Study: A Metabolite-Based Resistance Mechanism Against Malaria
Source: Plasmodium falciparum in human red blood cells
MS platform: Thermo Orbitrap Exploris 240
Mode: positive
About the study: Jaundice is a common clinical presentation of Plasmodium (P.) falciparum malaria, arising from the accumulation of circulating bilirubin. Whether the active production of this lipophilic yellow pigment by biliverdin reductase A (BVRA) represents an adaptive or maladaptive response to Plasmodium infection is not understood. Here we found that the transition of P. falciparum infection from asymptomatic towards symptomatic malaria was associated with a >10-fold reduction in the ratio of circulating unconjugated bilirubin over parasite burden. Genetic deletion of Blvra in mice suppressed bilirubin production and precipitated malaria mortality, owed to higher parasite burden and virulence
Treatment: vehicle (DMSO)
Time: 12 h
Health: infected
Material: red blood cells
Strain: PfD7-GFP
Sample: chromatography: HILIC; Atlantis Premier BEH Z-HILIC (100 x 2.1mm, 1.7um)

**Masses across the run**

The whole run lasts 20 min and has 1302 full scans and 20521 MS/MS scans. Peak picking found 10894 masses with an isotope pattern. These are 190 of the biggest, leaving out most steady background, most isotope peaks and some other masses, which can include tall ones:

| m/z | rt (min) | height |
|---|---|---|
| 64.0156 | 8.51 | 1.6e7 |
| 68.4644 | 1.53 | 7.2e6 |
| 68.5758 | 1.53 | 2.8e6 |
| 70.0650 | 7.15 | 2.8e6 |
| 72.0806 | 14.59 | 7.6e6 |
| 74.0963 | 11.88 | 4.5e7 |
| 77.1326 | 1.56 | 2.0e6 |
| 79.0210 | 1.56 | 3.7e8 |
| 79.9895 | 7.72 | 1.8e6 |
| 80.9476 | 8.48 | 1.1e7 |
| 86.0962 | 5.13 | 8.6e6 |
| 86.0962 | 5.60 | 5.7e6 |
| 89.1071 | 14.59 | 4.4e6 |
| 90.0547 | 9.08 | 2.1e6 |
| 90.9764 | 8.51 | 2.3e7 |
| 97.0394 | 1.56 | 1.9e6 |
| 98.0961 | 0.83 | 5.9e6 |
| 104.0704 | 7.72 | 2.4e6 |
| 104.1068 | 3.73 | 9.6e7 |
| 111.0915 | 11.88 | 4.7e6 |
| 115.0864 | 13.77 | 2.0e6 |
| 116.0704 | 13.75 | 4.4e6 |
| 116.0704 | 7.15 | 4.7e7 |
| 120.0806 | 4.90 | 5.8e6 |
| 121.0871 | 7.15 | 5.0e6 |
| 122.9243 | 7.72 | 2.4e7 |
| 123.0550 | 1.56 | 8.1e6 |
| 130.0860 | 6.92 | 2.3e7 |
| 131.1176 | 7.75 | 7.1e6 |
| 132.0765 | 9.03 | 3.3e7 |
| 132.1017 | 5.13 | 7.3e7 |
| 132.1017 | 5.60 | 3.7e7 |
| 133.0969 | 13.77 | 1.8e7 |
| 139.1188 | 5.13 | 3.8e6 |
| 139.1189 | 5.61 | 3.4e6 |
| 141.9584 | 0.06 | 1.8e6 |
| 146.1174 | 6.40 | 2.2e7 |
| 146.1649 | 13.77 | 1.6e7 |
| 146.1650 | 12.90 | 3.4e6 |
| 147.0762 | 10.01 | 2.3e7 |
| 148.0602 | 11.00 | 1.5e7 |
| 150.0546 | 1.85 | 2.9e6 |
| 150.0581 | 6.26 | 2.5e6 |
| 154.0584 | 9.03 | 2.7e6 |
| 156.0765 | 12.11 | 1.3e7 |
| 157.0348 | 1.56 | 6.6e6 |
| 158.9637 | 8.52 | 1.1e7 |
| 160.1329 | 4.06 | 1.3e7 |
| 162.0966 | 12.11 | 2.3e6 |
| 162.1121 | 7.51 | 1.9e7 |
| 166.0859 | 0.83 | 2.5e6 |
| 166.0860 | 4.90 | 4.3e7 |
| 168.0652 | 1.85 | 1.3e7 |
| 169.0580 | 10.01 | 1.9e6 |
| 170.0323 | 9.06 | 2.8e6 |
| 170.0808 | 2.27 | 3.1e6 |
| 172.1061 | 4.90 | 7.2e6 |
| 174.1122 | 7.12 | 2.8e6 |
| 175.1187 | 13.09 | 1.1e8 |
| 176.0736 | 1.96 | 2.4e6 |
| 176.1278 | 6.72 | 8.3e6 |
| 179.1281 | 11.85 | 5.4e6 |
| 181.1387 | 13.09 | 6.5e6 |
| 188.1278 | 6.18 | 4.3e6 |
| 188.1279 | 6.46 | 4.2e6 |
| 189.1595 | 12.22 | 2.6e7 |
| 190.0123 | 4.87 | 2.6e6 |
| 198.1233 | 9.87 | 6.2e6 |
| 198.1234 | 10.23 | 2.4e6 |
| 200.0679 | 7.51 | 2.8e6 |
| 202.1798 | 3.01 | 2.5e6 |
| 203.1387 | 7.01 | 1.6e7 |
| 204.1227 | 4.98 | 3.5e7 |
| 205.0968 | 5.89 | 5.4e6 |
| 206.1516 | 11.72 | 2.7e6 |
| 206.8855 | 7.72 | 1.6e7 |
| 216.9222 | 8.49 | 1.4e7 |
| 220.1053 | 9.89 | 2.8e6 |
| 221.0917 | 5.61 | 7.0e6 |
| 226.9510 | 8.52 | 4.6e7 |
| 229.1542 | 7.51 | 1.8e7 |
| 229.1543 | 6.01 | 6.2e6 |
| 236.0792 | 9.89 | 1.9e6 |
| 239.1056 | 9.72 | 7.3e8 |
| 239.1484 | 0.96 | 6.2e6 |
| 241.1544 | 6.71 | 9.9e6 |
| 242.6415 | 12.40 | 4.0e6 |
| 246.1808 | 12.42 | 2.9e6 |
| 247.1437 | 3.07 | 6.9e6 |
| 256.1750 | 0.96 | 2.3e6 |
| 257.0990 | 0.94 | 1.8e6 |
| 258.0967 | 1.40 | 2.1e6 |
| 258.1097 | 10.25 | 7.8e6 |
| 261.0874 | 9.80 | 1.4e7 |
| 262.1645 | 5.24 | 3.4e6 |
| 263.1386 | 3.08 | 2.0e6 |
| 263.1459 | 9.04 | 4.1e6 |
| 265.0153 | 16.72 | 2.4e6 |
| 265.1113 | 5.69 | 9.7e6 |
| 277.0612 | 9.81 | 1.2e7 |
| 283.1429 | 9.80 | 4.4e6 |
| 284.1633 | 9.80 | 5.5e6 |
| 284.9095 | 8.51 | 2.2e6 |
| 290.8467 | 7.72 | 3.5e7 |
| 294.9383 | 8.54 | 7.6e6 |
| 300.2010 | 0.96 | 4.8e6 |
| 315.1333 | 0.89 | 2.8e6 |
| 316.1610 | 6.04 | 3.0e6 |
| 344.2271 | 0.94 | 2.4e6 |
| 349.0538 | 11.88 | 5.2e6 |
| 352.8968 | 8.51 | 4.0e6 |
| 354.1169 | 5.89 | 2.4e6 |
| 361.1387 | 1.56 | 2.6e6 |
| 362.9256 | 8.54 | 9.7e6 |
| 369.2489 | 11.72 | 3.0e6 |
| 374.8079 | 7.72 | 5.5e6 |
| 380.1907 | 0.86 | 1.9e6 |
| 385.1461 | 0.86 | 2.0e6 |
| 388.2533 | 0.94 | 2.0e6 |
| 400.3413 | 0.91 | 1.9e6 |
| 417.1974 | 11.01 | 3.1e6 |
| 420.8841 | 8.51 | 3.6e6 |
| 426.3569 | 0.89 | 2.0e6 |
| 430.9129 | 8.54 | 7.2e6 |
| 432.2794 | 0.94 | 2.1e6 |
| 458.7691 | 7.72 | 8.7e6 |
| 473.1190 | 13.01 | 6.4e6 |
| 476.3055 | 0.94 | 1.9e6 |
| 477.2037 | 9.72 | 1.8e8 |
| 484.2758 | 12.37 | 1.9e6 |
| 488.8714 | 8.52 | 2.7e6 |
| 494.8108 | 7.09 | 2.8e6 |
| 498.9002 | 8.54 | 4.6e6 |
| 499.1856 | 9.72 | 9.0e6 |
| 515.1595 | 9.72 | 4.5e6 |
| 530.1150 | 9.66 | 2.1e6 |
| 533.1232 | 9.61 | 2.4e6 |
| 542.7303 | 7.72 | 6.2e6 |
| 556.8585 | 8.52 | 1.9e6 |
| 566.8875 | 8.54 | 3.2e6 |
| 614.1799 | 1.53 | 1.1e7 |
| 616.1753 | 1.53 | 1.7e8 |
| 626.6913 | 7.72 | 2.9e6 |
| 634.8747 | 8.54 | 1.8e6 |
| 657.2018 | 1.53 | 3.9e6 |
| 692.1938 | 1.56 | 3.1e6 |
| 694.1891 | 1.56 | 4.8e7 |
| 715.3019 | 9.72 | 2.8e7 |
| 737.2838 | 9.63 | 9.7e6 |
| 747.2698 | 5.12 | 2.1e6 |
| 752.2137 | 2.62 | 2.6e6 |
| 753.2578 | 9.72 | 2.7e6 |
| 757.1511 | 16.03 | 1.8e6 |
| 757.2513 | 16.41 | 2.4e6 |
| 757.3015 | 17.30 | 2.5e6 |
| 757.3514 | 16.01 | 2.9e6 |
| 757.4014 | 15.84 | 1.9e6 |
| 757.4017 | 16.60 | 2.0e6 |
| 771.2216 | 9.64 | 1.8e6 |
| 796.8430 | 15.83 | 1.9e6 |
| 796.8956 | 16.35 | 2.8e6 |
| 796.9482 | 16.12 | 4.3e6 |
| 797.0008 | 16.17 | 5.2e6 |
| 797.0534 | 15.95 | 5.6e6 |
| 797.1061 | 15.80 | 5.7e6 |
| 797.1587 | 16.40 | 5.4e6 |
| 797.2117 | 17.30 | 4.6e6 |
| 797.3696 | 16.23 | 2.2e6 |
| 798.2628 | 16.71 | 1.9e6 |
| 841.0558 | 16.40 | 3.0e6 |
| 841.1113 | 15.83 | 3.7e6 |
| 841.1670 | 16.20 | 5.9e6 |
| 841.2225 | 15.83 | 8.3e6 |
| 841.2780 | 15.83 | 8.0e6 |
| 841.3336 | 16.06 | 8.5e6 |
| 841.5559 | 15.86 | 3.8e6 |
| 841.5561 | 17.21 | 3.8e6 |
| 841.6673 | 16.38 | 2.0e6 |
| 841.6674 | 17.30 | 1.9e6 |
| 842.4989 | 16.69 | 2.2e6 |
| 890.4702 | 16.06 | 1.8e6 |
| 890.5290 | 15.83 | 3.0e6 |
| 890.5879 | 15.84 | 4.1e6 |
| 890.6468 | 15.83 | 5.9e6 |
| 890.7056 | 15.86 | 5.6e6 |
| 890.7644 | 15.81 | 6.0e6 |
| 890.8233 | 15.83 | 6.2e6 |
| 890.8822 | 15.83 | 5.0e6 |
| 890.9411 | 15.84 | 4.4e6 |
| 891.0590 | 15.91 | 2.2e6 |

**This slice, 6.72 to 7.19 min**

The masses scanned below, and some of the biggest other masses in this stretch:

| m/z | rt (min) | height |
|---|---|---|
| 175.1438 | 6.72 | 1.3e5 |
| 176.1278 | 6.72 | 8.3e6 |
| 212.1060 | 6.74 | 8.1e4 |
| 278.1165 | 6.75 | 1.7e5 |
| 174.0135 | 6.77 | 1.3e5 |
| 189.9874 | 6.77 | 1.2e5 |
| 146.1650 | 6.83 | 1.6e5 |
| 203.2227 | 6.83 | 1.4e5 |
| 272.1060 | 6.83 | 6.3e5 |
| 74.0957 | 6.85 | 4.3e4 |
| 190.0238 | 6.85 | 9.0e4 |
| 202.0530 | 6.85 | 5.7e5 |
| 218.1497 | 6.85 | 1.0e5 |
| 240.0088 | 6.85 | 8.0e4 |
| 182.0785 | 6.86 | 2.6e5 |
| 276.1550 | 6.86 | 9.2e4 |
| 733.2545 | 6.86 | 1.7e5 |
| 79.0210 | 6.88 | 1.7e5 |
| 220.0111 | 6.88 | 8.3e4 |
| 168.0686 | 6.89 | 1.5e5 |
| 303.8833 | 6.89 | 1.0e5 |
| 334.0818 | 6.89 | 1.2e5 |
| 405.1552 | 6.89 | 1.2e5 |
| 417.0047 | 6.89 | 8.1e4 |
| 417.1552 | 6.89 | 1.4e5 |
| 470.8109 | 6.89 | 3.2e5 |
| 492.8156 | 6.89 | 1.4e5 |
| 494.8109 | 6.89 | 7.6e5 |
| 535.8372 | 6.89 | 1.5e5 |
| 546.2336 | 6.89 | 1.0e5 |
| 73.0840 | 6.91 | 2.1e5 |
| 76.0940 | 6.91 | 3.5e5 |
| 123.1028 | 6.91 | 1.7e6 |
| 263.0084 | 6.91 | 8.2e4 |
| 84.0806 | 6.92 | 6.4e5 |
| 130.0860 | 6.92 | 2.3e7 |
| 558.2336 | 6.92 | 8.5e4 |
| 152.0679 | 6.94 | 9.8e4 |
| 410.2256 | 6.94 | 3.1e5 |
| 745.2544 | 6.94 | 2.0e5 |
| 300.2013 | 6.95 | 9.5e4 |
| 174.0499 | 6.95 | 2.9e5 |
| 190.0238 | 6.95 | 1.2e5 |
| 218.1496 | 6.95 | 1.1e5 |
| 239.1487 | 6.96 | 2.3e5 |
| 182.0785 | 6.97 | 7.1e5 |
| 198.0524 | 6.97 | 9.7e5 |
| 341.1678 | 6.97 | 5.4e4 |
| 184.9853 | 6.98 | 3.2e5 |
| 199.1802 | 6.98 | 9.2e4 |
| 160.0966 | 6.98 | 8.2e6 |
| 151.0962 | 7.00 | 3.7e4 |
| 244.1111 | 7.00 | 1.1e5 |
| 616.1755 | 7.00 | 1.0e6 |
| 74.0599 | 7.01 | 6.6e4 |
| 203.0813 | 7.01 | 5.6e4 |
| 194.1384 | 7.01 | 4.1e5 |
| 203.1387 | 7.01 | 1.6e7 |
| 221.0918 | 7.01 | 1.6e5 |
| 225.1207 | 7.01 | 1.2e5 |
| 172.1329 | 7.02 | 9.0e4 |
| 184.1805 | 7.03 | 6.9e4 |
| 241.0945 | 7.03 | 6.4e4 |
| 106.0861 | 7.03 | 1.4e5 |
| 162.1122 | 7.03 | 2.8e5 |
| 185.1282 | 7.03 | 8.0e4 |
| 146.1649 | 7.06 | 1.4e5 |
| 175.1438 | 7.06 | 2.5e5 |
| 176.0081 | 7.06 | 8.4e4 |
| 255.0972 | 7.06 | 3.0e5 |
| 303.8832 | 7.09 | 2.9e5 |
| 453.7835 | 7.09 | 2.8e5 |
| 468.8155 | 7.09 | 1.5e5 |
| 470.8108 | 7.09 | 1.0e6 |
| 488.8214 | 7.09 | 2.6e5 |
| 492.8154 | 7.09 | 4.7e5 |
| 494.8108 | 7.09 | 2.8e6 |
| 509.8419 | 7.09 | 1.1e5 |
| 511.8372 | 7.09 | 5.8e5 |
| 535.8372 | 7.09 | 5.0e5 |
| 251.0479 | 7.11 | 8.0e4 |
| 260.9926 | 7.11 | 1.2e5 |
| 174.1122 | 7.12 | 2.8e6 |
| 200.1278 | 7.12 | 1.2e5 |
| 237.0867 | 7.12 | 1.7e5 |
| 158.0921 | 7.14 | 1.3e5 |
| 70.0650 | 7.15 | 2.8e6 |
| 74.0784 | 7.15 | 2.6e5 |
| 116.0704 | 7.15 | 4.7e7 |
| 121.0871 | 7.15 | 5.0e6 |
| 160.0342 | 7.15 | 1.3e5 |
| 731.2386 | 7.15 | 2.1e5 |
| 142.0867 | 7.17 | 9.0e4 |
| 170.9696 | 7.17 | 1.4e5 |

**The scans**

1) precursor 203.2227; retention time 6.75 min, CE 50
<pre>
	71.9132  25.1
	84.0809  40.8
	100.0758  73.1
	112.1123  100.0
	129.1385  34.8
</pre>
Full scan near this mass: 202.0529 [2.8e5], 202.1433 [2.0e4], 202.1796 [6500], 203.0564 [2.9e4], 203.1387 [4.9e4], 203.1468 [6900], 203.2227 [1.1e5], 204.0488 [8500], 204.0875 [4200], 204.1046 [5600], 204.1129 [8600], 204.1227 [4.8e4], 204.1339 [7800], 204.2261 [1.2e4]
Ion C10H27N4+, likely [M+H]+ of C10H26N4; structure open.

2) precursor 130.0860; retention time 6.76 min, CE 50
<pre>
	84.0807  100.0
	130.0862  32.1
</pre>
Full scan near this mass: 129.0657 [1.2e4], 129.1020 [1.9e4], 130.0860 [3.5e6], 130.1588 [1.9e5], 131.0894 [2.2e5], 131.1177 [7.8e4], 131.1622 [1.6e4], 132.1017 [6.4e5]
Ion C6H12NO2+, likely [M+H]+ of C6H11NO2; structure open. (p = 0.83). Class: Carboxylic acids and derivatives.
Chance of each structure for C6H11NO2 [M+H]+: Pipecolic acid, O=C(O)C1CCCCN1 34% | not listed 66%
Peak formulas, by exact mass: m/z 130.0862 precursor | m/z 84.0807 C5H10N+

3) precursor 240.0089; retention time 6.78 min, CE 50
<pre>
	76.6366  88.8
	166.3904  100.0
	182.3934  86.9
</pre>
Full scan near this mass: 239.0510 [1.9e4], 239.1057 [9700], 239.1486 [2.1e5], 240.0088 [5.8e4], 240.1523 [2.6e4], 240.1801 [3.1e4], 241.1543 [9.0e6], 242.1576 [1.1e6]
Ion formula C8H11KNO3S+; adduct and structure open. This ion alone may not settle the call. Some main peaks are unassigned, so the spectrum may be mixed. The spectrum may be mixed.

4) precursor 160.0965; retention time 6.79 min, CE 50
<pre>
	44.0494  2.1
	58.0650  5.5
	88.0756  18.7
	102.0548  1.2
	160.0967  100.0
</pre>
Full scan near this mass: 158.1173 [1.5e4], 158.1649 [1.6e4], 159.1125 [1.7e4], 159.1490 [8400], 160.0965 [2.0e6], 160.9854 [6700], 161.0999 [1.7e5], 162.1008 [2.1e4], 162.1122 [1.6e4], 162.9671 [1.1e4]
Likely Betonicine, C[N+]1(C)CC(O)CC1C(=O)[O-] (C7H13NO3, [M+H]+). (p = 0.86).
Chance of each structure: Betonicine, C[N+]1(C)CC(O)CC1C(=O)[O-] as [M+H]+ 86% | 4-methyl-1,4-oxazepane-6-carboxylic acid, CN1CCOCC(C(=O)O)C1 as [M+H]+ 5% | 4-hydroxy-1,1-dimethyl-3-pyrrolidin-1-iumcarboxylic acid, C[N+]1(C)CC(O)C(C(=O)O)C1 as [M]+ 4% | not listed 5%
Peak formulas, by exact mass: m/z 160.0967 precursor | m/z 102.0548 C4H8NO2+ | m/z 88.0756 C4H10NO+ | m/z 58.0650 C3H8N+ dimethyliminium | m/z 44.0494 C2H6N+

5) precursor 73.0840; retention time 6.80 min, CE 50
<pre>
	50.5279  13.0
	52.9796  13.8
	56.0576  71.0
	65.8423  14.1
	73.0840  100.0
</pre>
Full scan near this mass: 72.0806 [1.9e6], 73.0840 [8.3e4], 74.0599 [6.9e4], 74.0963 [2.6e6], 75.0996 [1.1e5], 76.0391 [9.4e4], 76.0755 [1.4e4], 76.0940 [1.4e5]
Ion formula C4H10N+; adduct and structure open. The selected precursor is its M+1 isotope peak.

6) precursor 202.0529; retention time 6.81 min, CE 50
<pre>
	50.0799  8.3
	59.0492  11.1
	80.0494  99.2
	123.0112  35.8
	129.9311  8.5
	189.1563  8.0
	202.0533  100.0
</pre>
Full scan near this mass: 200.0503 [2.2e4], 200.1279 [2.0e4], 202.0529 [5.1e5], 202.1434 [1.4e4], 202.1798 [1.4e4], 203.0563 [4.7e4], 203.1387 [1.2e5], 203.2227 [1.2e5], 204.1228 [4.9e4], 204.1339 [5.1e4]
Ion formula C8H12NO3S+; adduct and structure open. (p = 1.00).
Chance of each structure for C8H11NO3S [M+H]+: 3-pyridin-1-ium-1-ylpropane-1-sulfonic acid, O=S(=O)([O-])CCC[n+]1ccccc1 15% | not listed 85%
Peak formulas, by exact mass: m/z 202.0533 precursor | m/z 123.0112 C3H7O3S+ | m/z 80.0494 C5H6N+ | m/z 59.0492 C3H7O+

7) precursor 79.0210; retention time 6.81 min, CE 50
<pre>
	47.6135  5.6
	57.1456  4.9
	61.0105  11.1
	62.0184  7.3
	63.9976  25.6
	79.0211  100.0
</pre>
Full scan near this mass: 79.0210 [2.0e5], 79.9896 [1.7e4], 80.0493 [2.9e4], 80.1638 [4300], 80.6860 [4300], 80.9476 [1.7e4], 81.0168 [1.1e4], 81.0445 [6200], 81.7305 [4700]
[M+H]+ of C2H6OS: Dimethyl sulfoxide, C[S+](C)[O-]. (p = 0.90).
Chance of each structure for C2H6OS [M+H]+: Dimethyl sulfoxide, C[S+](C)[O-] 90% | not listed 10%
Peak formulas, by exact mass: m/z 79.0211 precursor | m/z 61.0105 C2H5S+

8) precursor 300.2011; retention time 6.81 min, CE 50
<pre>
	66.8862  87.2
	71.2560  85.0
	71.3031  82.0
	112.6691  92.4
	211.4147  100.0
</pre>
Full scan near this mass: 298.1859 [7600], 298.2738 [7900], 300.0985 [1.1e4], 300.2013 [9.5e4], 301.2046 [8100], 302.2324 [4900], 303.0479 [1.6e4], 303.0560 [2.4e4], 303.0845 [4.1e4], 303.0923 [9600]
Tentative composition C12H30NO7+. This ion alone may not settle the call. Some main peaks are unassigned, so the spectrum may be mixed.

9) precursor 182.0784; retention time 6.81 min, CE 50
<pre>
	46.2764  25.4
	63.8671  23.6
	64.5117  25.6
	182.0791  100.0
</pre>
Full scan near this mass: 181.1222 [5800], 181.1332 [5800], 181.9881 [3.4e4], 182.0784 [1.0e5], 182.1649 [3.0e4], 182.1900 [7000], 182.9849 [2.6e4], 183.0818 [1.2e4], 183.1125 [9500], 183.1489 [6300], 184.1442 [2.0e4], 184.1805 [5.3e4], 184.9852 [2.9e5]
Ion formula C7H13NNaO3+; adduct and structure open. This scan alone may not settle the call.

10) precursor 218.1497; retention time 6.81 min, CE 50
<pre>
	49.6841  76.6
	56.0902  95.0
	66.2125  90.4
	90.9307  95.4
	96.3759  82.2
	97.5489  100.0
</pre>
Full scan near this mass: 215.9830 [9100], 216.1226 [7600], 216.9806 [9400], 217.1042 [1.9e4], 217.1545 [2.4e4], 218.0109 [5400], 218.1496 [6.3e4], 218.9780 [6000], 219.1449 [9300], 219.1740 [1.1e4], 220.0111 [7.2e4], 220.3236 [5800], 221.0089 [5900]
Tentative composition C9H20N3O3+. This scan alone may not settle the call. Some main peaks are unassigned, so the spectrum may be mixed.

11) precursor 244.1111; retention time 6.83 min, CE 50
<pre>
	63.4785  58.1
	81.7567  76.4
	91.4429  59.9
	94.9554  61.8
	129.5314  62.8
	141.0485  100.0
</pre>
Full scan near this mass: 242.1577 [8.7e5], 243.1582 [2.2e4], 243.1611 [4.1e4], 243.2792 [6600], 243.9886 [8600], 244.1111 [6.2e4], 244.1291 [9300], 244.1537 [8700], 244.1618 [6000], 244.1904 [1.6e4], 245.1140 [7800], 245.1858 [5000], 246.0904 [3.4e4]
Tentative composition C10H18N3O2S+. This scan alone may not settle the call. Some main peaks are unassigned, so the spectrum may be mixed.

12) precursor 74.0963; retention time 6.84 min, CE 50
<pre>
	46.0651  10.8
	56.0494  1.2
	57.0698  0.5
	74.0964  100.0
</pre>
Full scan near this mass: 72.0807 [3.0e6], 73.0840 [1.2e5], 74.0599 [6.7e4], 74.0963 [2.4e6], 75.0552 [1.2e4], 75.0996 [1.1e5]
Ion formula C4H12N+; adduct and structure open. (p = 1.00).
Peak formulas, by exact mass: m/z 74.0964 precursor | m/z 57.0698 C4H9+ | m/z 46.0651 C2H8N+

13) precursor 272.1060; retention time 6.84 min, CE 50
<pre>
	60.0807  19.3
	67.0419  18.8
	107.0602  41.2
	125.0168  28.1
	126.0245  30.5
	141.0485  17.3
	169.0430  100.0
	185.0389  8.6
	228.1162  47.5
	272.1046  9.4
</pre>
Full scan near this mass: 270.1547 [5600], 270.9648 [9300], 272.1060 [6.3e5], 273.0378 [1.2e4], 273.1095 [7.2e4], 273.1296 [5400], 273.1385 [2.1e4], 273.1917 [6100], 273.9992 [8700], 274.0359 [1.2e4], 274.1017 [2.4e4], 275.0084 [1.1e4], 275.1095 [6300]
Ion formula C11H18N3O3S+; adduct and structure open. (p = 1.00).
Peak formulas, by exact mass: m/z 272.1046 precursor | m/z 228.1162 C10H18N3OS+ | m/z 169.0430 C7H9N2OS+ | m/z 141.0485 C6H9N2S+ | m/z 126.0245 C5H6N2S+• | m/z 125.0168 C5H5N2S+ | m/z 107.0602 C6H7N2+ | m/z 60.0807 C3H10N+

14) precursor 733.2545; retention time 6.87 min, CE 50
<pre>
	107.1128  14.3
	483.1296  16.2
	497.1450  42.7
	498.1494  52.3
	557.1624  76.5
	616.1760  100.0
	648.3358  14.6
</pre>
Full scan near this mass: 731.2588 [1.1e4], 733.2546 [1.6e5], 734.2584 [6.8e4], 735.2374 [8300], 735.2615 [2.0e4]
Formula candidates: C24H51N2O19P2+, score 0.10.

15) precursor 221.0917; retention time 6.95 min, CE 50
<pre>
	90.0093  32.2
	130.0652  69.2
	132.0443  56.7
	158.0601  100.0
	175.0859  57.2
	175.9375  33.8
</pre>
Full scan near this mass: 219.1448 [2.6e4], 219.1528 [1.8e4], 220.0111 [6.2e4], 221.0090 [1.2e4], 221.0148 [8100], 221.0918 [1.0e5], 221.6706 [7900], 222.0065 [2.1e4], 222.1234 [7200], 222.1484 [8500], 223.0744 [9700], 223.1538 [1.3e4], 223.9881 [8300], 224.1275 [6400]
Ion C11H13N2O3+, likely [M+H]+ of C11H12N2O3; structure open. (p = 0.95).
Chance of each structure for C11H12N2O3 [M+H]+: Oxindolylalanine, NC(CC1C(=O)Nc2ccccc21)C(=O)O 30% | O=C(O)C1CC2c3ccccc3NOC2N1 4% | 2-amino-3-(5-oxo-2,3-dihydroindol-3-yl)propanoic acid, NC(CC1CN=C2C=CC(=O)C=C21)C(=O)O 3% | not listed 63%
Peak formulas, by exact mass: m/z 175.0859 C10H11N2O+ | m/z 158.0601 C10H8NO+ | m/z 132.0443 C8H6NO+ | m/z 130.0652 C9H8N+

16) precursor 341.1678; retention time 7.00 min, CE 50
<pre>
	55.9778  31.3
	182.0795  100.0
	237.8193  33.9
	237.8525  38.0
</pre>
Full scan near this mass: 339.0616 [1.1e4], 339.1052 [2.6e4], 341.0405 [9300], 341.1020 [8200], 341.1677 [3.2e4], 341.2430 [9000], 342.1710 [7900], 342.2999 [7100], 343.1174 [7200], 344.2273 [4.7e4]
This mass peaks at the same time as that of scan 4, and together they fit one molecule, C7H13NO3, as [M+H]+ there and [2M+Na]+ here. That would make the ion C14H26N2NaO6+.

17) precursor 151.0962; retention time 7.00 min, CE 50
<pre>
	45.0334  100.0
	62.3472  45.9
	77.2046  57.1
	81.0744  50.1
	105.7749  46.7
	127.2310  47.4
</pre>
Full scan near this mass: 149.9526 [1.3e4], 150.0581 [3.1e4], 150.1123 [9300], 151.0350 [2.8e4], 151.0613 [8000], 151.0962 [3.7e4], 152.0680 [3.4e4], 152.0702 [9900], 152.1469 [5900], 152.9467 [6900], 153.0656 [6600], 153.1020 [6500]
Ion formula C6H15O4+; adduct and structure open. This scan alone may not settle the call. Some main peaks are unassigned, so the spectrum may be mixed.

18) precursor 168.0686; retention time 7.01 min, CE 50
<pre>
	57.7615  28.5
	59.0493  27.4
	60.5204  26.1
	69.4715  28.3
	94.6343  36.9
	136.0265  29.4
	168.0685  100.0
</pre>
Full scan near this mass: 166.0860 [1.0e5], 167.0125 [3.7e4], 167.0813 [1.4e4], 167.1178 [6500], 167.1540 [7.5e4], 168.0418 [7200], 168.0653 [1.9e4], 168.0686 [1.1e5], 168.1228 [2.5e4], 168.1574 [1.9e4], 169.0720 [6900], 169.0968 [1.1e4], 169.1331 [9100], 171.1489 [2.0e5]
Ion formula C5H14NO3S+; adduct and structure open. This scan alone may not settle the call. Some main peaks are unassigned, so the spectrum may be mixed.

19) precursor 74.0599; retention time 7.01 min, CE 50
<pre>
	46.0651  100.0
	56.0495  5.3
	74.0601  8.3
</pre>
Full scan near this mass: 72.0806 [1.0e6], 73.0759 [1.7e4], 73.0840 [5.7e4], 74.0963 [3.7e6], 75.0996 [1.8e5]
[M+H]+ of C3H7NO; best candidate, uncertain: Dimethylformamide, CN(C)C=O. (p = 0.53) The spectrum may be mixed.
Chance of each structure for C3H7NO [M+H]+: Dimethylformamide, CN(C)C=O 53% | N-Methylacetamide, CNC(C)=O 13% | Aminoacetone, CC(=O)CN 4% | Propanamide, CCC(N)=O 3% | not listed 27%
Peak formulas, by exact mass: m/z 74.0601 precursor | m/z 56.0495 C3H6N+ | m/z 46.0651 C2H8N+

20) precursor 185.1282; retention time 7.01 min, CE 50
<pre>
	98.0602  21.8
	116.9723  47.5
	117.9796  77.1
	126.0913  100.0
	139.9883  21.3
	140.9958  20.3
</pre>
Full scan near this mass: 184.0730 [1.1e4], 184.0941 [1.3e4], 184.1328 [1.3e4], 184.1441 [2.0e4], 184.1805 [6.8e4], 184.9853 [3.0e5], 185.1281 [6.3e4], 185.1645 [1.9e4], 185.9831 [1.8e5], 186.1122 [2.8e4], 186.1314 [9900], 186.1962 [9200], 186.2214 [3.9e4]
[M+H]+ of C9H16N2O2; best candidate, uncertain: N-[3-(2-oxopyrrolidin-1-yl)propyl]acetamide, CC(=O)NCCCN1CCCC1=O. Some main peaks are unassigned, so the spectrum may be mixed. The spectrum may be mixed.

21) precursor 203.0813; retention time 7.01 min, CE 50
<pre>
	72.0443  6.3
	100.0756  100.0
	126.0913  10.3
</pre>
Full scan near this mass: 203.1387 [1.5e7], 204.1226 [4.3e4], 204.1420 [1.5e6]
Tentative composition C11H11N2O2+. This ion alone may not settle the call. The spectrum may be mixed.

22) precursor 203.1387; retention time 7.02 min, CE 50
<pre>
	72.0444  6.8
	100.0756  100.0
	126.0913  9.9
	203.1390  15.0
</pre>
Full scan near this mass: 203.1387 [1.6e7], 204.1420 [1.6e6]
[M+H]+ of C9H18N2O3; best candidate, uncertain: N-Acetylisoputreanine, CC(=O)NCCCNCCCC(=O)O. (p = 0.68).
Chance of each structure for C9H18N2O3 [M+H]+: N-Acetylisoputreanine, CC(=O)NCCCNCCCC(=O)O 68% | not listed 32%
Peak formulas, by exact mass: m/z 203.1390 precursor | m/z 126.0913 C7H12NO+ | m/z 100.0756 C5H10NO+ | m/z 72.0444 C3H6NO+

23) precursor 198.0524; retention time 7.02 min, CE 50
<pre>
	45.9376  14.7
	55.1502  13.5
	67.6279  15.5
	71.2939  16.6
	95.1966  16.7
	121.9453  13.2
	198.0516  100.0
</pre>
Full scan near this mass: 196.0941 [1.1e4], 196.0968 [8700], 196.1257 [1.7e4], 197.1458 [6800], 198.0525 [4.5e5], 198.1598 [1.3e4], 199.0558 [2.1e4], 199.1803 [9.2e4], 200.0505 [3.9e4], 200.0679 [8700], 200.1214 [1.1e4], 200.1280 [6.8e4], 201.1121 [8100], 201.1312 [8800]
This mass peaks at the same time as that of scan 4, and together they fit one molecule, C7H13NO3, as [M+H]+ there and [M+K]+ here. That would make the ion C7H13KNO3+.

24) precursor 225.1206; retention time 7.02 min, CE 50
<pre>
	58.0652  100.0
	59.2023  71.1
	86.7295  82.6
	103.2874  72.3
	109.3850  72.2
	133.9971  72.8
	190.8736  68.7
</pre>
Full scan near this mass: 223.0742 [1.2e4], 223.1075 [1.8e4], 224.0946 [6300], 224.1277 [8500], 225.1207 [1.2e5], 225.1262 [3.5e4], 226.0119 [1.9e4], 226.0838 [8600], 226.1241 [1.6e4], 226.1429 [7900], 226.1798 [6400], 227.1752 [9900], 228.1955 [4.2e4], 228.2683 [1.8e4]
Elutes with scan 22, and together they fit one molecule, C9H18N2O3, as [M+H]+ there and [M+Na]+ here. The ion is then C9H18N2NaO3+.

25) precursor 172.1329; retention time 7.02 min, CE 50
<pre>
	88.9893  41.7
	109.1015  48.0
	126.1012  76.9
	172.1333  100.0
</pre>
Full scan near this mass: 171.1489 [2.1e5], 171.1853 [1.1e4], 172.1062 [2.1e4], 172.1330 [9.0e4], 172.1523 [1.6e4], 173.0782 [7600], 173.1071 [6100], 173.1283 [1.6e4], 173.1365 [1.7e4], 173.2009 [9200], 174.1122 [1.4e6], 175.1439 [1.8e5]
Tentative composition C9H18NO2+.

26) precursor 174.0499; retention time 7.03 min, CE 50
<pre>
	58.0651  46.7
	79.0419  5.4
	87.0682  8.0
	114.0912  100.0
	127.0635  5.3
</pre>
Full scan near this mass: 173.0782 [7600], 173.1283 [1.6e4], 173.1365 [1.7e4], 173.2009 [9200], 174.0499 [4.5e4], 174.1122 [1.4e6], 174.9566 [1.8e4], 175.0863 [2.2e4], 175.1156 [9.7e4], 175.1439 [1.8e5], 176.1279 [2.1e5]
This mass peaks at the same time as that of scan 2, and the two masses fit one molecule, C6H11NO2, as [M+H]+ there and [M+2Na-H]+ here. Without that clue: No annotation. The spectrum may be mixed.

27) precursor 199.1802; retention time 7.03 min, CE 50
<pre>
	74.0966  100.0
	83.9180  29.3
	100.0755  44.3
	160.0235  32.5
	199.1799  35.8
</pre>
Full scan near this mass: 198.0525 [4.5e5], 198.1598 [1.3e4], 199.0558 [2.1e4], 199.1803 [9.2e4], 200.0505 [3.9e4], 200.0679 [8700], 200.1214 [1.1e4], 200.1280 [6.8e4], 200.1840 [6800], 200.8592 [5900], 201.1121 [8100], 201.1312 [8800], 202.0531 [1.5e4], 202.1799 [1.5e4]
Ion C11H23N2O+, likely [M+H]+ of C11H22N2O; structure open. (p = 0.81).
Chance of each structure for C11H22N2O [M+H]+: 3-cyclohexyl-1,1-diethylurea, CCN(CC)C(=O)NC1CCCCC1 37% | not listed 63%
Peak formulas, by exact mass: m/z 199.1799 precursor | m/z 100.0755 C5H10NO+ | m/z 74.0966 C4H12N+

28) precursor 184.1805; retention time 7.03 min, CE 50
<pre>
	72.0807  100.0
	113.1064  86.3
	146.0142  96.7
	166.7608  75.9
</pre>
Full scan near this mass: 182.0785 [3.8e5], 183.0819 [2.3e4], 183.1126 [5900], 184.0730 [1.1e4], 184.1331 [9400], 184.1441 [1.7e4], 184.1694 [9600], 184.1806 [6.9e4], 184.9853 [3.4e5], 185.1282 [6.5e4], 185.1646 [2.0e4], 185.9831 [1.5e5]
Ion C10H22N3+, likely [M+H]+ of C10H21N3; structure open. (p = 0.80).
Peak formulas, by exact mass: m/z 113.1064 C6H13N2+ | m/z 72.0807 C4H10N+

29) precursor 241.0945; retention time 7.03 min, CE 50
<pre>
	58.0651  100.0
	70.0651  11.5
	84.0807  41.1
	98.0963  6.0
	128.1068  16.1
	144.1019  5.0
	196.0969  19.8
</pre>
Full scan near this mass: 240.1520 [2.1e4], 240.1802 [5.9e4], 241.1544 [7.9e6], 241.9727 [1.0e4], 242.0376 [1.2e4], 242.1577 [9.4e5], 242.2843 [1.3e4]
[M+K]+ of C9H18N2O3; best candidate, uncertain: N-Acetylisoputreanine, CC(=O)NCCCNCCCC(=O)O. This ion alone may not settle the call. (p = 0.62) The spectrum may be mixed.
Peak formulas, by exact mass: m/z 144.1019 C7H14NO2+ | m/z 128.1068 C7H14NO+ | m/z 98.0963 C6H12N+ | m/z 84.0807 C5H10N+ | m/z 70.0651 C4H8N+ | m/z 58.0651 C3H8N+

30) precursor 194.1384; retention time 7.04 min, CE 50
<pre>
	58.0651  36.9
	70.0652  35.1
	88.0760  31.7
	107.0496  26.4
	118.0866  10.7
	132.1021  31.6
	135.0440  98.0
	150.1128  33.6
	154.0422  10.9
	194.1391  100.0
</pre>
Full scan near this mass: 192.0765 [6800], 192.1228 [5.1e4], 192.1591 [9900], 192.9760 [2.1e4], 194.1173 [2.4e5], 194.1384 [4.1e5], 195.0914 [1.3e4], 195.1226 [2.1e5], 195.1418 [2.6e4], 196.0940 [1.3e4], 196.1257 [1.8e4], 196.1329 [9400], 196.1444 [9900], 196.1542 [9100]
Ion formula C8H20NO4+; adduct and structure open. (p = 0.98).
Peak formulas, by exact mass: m/z 194.1391 precursor | m/z 150.1128 C6H16NO3+ | m/z 132.1021 C6H14NO2+ | m/z 118.0866 C5H12NO2+ | m/z 88.0760 C4H10NO+ | m/z 70.0652 C4H8N+ | m/z 58.0651 C3H8N+

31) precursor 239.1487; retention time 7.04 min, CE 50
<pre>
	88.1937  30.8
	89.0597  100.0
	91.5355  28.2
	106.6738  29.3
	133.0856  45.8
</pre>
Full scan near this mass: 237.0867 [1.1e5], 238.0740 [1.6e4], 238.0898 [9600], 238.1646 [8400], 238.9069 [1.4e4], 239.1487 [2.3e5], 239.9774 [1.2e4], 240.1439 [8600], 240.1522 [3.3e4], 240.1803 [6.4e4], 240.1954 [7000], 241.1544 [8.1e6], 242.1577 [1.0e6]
[M+H]+ of C10H22O6; best candidate, uncertain: pentaethylene glycol, OCCOCCOCCOCCOCCO. This scan alone may not settle the call. (p = 0.55).
Chance of each structure for C10H22O6 [M+H]+: pentaethylene glycol, OCCOCCOCCOCCOCCO 55% | not listed 45%
Peak formulas, by exact mass: m/z 133.0856 C6H13O3+ | m/z 89.0597 C4H9O2+

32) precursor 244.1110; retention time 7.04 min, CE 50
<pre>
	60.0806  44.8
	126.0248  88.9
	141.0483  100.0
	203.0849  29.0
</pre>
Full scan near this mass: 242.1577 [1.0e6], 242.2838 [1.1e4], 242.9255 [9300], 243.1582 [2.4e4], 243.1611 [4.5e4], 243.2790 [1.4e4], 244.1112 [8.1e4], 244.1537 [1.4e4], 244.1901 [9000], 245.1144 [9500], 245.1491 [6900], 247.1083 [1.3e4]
Likely S-methyl-ergothioneine, CSc1ncc(CC(C(=O)[O-])[N+](C)(C)C)[nH]1 (C10H17N3O2S, [M+H]+). (p = 0.79).
Chance of each structure for C10H17N3O2S [M+H]+: S-methyl-ergothioneine, CSc1ncc(CC(C(=O)[O-])[N+](C)(C)C)[nH]1 79% | not listed 21%
Peak formulas, by exact mass: m/z 203.0849 C8H15N2O2S+ | m/z 141.0483 C6H9N2S+ | m/z 126.0248 C5H6N2S+• | m/z 60.0806 C3H10N+ protonated trimethylamine

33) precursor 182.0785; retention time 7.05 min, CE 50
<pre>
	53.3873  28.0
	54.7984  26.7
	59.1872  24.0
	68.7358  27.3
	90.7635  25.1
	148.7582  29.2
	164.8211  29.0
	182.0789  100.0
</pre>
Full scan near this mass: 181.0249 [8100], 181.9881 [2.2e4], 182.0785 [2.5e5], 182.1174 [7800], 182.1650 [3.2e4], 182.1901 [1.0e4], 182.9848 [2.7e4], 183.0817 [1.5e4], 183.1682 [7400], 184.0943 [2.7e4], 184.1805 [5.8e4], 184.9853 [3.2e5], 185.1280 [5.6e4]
This mass peaks at the same time as that of scan 4, and the two masses fit one molecule, C7H13NO3, as [M+H]+ there and [M+Na]+ here. That would make the ion C7H13NNaO3+.

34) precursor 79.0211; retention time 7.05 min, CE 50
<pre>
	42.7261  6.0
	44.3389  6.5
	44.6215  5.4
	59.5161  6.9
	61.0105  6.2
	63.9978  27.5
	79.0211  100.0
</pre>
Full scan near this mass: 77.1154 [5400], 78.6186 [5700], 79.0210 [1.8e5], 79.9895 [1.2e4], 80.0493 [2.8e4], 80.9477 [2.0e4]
[M+H]+ of C2H6OS: Dimethyl sulfoxide, C[S+](C)[O-]. (p = 0.90).
Chance of each structure for C2H6OS [M+H]+: Dimethyl sulfoxide, C[S+](C)[O-] 90% | not listed 10%
Peak formulas, by exact mass: m/z 79.0211 precursor | m/z 61.0105 C2H5S+

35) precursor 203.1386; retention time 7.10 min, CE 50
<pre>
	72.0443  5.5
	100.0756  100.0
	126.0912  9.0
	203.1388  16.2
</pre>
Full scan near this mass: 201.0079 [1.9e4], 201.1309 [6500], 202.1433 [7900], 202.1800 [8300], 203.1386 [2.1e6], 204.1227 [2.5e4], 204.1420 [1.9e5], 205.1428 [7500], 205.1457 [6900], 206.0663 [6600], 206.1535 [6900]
[M+H]+ of C9H18N2O3; best candidate, uncertain: N-Acetylisoputreanine, CC(=O)NCCCNCCCC(=O)O. (p = 0.68).
Chance of each structure for C9H18N2O3 [M+H]+: N-Acetylisoputreanine, CC(=O)NCCCNCCCC(=O)O 68% | not listed 32%
Peak formulas, by exact mass: m/z 203.1388 precursor | m/z 126.0912 C7H12NO+ | m/z 100.0756 C5H10NO+ | m/z 72.0443 C3H6NO+

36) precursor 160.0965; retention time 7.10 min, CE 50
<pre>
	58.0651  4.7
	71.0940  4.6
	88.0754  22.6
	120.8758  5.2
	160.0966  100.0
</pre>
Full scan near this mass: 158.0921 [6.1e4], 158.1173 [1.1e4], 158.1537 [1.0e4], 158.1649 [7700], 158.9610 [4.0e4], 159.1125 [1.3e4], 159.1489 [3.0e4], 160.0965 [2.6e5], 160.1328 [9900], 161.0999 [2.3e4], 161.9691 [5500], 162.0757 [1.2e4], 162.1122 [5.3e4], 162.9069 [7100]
Ion C7H14NO3+, likely [M+H]+ of C7H13NO3; structure open. (p = 0.72).
Chance of each structure for C7H13NO3 [M+H]+: ethyl morpholine-4-carboxylate, CCOC(=O)N1CCOCC1 10% | 3,7,9-trioxabicyclo[3.3.1]nonan-1-ylmethanamine, NCC12COCC(COC1)O2 4% | not listed 86%
Peak formulas, by exact mass: m/z 160.0966 precursor | m/z 88.0754 C4H10NO+ | m/z 58.0651 C3H8N+

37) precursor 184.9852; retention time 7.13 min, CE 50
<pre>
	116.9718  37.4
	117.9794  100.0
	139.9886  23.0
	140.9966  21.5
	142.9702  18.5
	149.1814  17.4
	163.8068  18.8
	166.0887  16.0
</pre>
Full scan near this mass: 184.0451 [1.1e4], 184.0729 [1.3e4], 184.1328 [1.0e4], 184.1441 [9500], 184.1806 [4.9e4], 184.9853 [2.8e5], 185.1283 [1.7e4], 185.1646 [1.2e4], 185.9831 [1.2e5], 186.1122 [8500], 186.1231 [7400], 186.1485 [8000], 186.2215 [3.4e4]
Likely inorganic or metal-containing ion. (p = 0.80)

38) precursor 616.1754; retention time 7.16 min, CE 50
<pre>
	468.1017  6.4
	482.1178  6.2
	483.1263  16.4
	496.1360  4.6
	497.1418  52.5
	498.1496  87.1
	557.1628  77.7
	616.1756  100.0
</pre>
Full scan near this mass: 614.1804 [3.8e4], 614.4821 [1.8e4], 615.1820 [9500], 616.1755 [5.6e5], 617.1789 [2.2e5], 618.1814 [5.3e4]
Formula candidates: C24H36NNaO14P+, score 0.32.

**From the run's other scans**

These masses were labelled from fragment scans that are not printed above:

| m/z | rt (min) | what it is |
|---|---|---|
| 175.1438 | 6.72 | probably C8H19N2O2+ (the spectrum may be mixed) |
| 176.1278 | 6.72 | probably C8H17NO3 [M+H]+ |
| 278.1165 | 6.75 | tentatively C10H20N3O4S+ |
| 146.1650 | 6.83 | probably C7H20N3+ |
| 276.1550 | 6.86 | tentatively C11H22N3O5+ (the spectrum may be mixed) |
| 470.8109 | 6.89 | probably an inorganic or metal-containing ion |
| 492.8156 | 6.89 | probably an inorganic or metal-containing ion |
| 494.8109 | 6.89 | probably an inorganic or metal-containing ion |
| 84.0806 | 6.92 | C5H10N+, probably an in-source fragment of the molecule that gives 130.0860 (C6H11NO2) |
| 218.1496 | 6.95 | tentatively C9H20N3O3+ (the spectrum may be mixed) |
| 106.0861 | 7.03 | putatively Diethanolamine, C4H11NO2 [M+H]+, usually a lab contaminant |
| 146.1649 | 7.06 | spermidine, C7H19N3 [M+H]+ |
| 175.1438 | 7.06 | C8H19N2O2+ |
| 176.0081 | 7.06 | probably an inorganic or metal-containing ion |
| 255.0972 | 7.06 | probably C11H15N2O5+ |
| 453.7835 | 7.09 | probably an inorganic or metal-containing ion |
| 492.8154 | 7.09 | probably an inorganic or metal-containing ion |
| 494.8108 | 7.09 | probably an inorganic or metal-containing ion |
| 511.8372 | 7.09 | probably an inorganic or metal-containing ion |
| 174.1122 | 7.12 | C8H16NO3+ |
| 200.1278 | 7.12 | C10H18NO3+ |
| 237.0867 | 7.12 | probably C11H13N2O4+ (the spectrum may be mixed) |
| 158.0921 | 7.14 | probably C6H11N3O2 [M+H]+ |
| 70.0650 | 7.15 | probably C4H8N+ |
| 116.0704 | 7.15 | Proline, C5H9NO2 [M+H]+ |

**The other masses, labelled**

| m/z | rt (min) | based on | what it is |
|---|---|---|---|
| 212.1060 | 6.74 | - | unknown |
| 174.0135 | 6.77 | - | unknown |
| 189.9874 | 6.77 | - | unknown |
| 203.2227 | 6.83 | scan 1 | probably C10H26N4 [M+H]+ |
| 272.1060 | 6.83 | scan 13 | C11H18N3O3S+ |
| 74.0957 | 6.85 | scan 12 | C4H12N+ |
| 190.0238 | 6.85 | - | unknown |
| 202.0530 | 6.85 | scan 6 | C8H12NO3S+ |
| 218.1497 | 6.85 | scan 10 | tentatively C9H20N3O3+ (the spectrum may be mixed) |
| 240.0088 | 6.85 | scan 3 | probably C8H11KNO3S+ (the spectrum may be mixed) |
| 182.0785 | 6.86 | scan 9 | probably C7H13NNaO3+ |
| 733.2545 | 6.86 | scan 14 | unknown |
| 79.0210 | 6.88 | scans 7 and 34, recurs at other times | Dimethyl sulfoxide, C2H6OS [M+H]+, usually a lab contaminant (perhaps background, or a peak's tail) |
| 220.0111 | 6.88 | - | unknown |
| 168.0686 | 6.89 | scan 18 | probably C5H14NO3S+ (the spectrum may be mixed) |
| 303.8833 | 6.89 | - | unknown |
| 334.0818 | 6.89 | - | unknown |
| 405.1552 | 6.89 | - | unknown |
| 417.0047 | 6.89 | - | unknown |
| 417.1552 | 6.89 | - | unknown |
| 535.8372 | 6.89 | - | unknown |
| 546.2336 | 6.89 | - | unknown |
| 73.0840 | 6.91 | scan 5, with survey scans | probably an isotope peak of 72.0807 |
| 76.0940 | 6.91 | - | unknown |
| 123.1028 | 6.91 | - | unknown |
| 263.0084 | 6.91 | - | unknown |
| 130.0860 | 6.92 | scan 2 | probably C6H11NO2 [M+H]+ |
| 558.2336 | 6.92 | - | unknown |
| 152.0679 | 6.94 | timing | probably [M+Na]+ of the molecule that gives 130.0860 (C6H11NO2) |
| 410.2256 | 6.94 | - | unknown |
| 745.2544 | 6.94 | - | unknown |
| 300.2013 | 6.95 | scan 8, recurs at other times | tentatively C12H30NO7+ (the spectrum may be mixed) (perhaps background, or a peak's tail) |
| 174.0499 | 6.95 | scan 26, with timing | probably [M+2Na-H]+ of the molecule that gives 130.0860 (C6H11NO2) |
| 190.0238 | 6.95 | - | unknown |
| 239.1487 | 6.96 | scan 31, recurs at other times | tentatively pentaethylene glycol, C10H22O6 [M+H]+, usually a lab contaminant (perhaps background, or a peak's tail) |
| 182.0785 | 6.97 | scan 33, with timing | probably [M+Na]+ of the molecule that gives 160.0966 (likely Betonicine) |
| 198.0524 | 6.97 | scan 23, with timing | probably [M+K]+ of the molecule that gives 160.0966 (likely Betonicine) |
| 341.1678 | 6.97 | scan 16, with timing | probably [2M+Na]+ of the molecule that gives 160.0966 (likely Betonicine) |
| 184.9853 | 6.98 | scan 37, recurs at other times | probably an inorganic or metal-containing ion (perhaps background, or a peak's tail) |
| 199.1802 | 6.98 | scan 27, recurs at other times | probably C11H22N2O [M+H]+ (perhaps background, or a peak's tail) |
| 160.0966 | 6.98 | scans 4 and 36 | likely Betonicine, C7H13NO3 [M+H]+ |
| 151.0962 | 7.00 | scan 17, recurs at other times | probably C6H15O4+ (the spectrum may be mixed) (perhaps background, or a peak's tail) |
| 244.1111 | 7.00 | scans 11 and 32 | likely S-methyl-ergothioneine, C10H17N3O2S [M+H]+ |
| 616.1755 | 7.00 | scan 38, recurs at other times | unknown (perhaps background, or a peak's tail) |
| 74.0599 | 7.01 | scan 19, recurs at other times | tentatively Dimethylformamide, C3H7NO [M+H]+ (the spectrum may be mixed), usually a lab contaminant (perhaps background, or a peak's tail) |
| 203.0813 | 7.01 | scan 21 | tentatively C11H11N2O2+ (the spectrum may be mixed) |
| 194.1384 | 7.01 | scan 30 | C8H20NO4+ |
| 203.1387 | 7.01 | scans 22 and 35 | tentatively N-Acetylisoputreanine, C9H18N2O3 [M+H]+ |
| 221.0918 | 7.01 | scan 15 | probably C11H12N2O3 [M+H]+ |
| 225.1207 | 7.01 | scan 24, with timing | probably [M+Na]+ of the molecule that gives 203.1387 (tentatively N-Acetylisoputreanine) |
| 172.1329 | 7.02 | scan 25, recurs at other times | tentatively C9H18NO2+ (perhaps background, or a peak's tail) |
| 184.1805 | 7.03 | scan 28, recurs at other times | probably C10H21N3 [M+H]+ (perhaps background, or a peak's tail) |
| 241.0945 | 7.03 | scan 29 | tentatively N-Acetylisoputreanine, C9H18N2O3 [M+K]+ (the spectrum may be mixed) |
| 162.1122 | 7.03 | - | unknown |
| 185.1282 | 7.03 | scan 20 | tentatively N-[3-(2-oxopyrrolidin-1-yl)propyl]acetamide, C9H16N2O2 [M+H]+ (the spectrum may be mixed) |
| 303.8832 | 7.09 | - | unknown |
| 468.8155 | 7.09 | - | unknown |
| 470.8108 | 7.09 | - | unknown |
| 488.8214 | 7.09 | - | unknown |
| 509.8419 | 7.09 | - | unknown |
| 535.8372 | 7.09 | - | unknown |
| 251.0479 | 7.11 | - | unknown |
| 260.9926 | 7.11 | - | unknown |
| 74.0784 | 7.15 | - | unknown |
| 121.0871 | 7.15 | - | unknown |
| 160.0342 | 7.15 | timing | probably [M+2Na-H]+ of the molecule that gives 116.0704 (Proline) |
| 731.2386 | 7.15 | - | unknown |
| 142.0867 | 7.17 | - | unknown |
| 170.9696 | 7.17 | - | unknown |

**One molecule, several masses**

- At 6.92 min, 4 masses probably come from one molecule, C6H11NO2: 130.0860 [M+H]+, 152.0679 [M+Na]+, 174.0499 [M+2Na-H]+ and 84.0806 fragment.
- At 6.98 min, 4 masses probably come from one molecule, likely Betonicine (C7H13NO3): 160.0966 [M+H]+, 182.0785 [M+Na]+, 198.0524 [M+K]+ and 341.1678 [2M+Na]+.
- At 7.01 min, 2 masses probably come from one molecule, tentatively N-Acetylisoputreanine (C9H18N2O3): 203.1387 [M+H]+ and 225.1207 [M+Na]+.
- At 7.15 min, 2 masses probably come from one molecule, Proline (C5H9NO2): 116.0704 [M+H]+ and 160.0342 [M+2Na-H]+.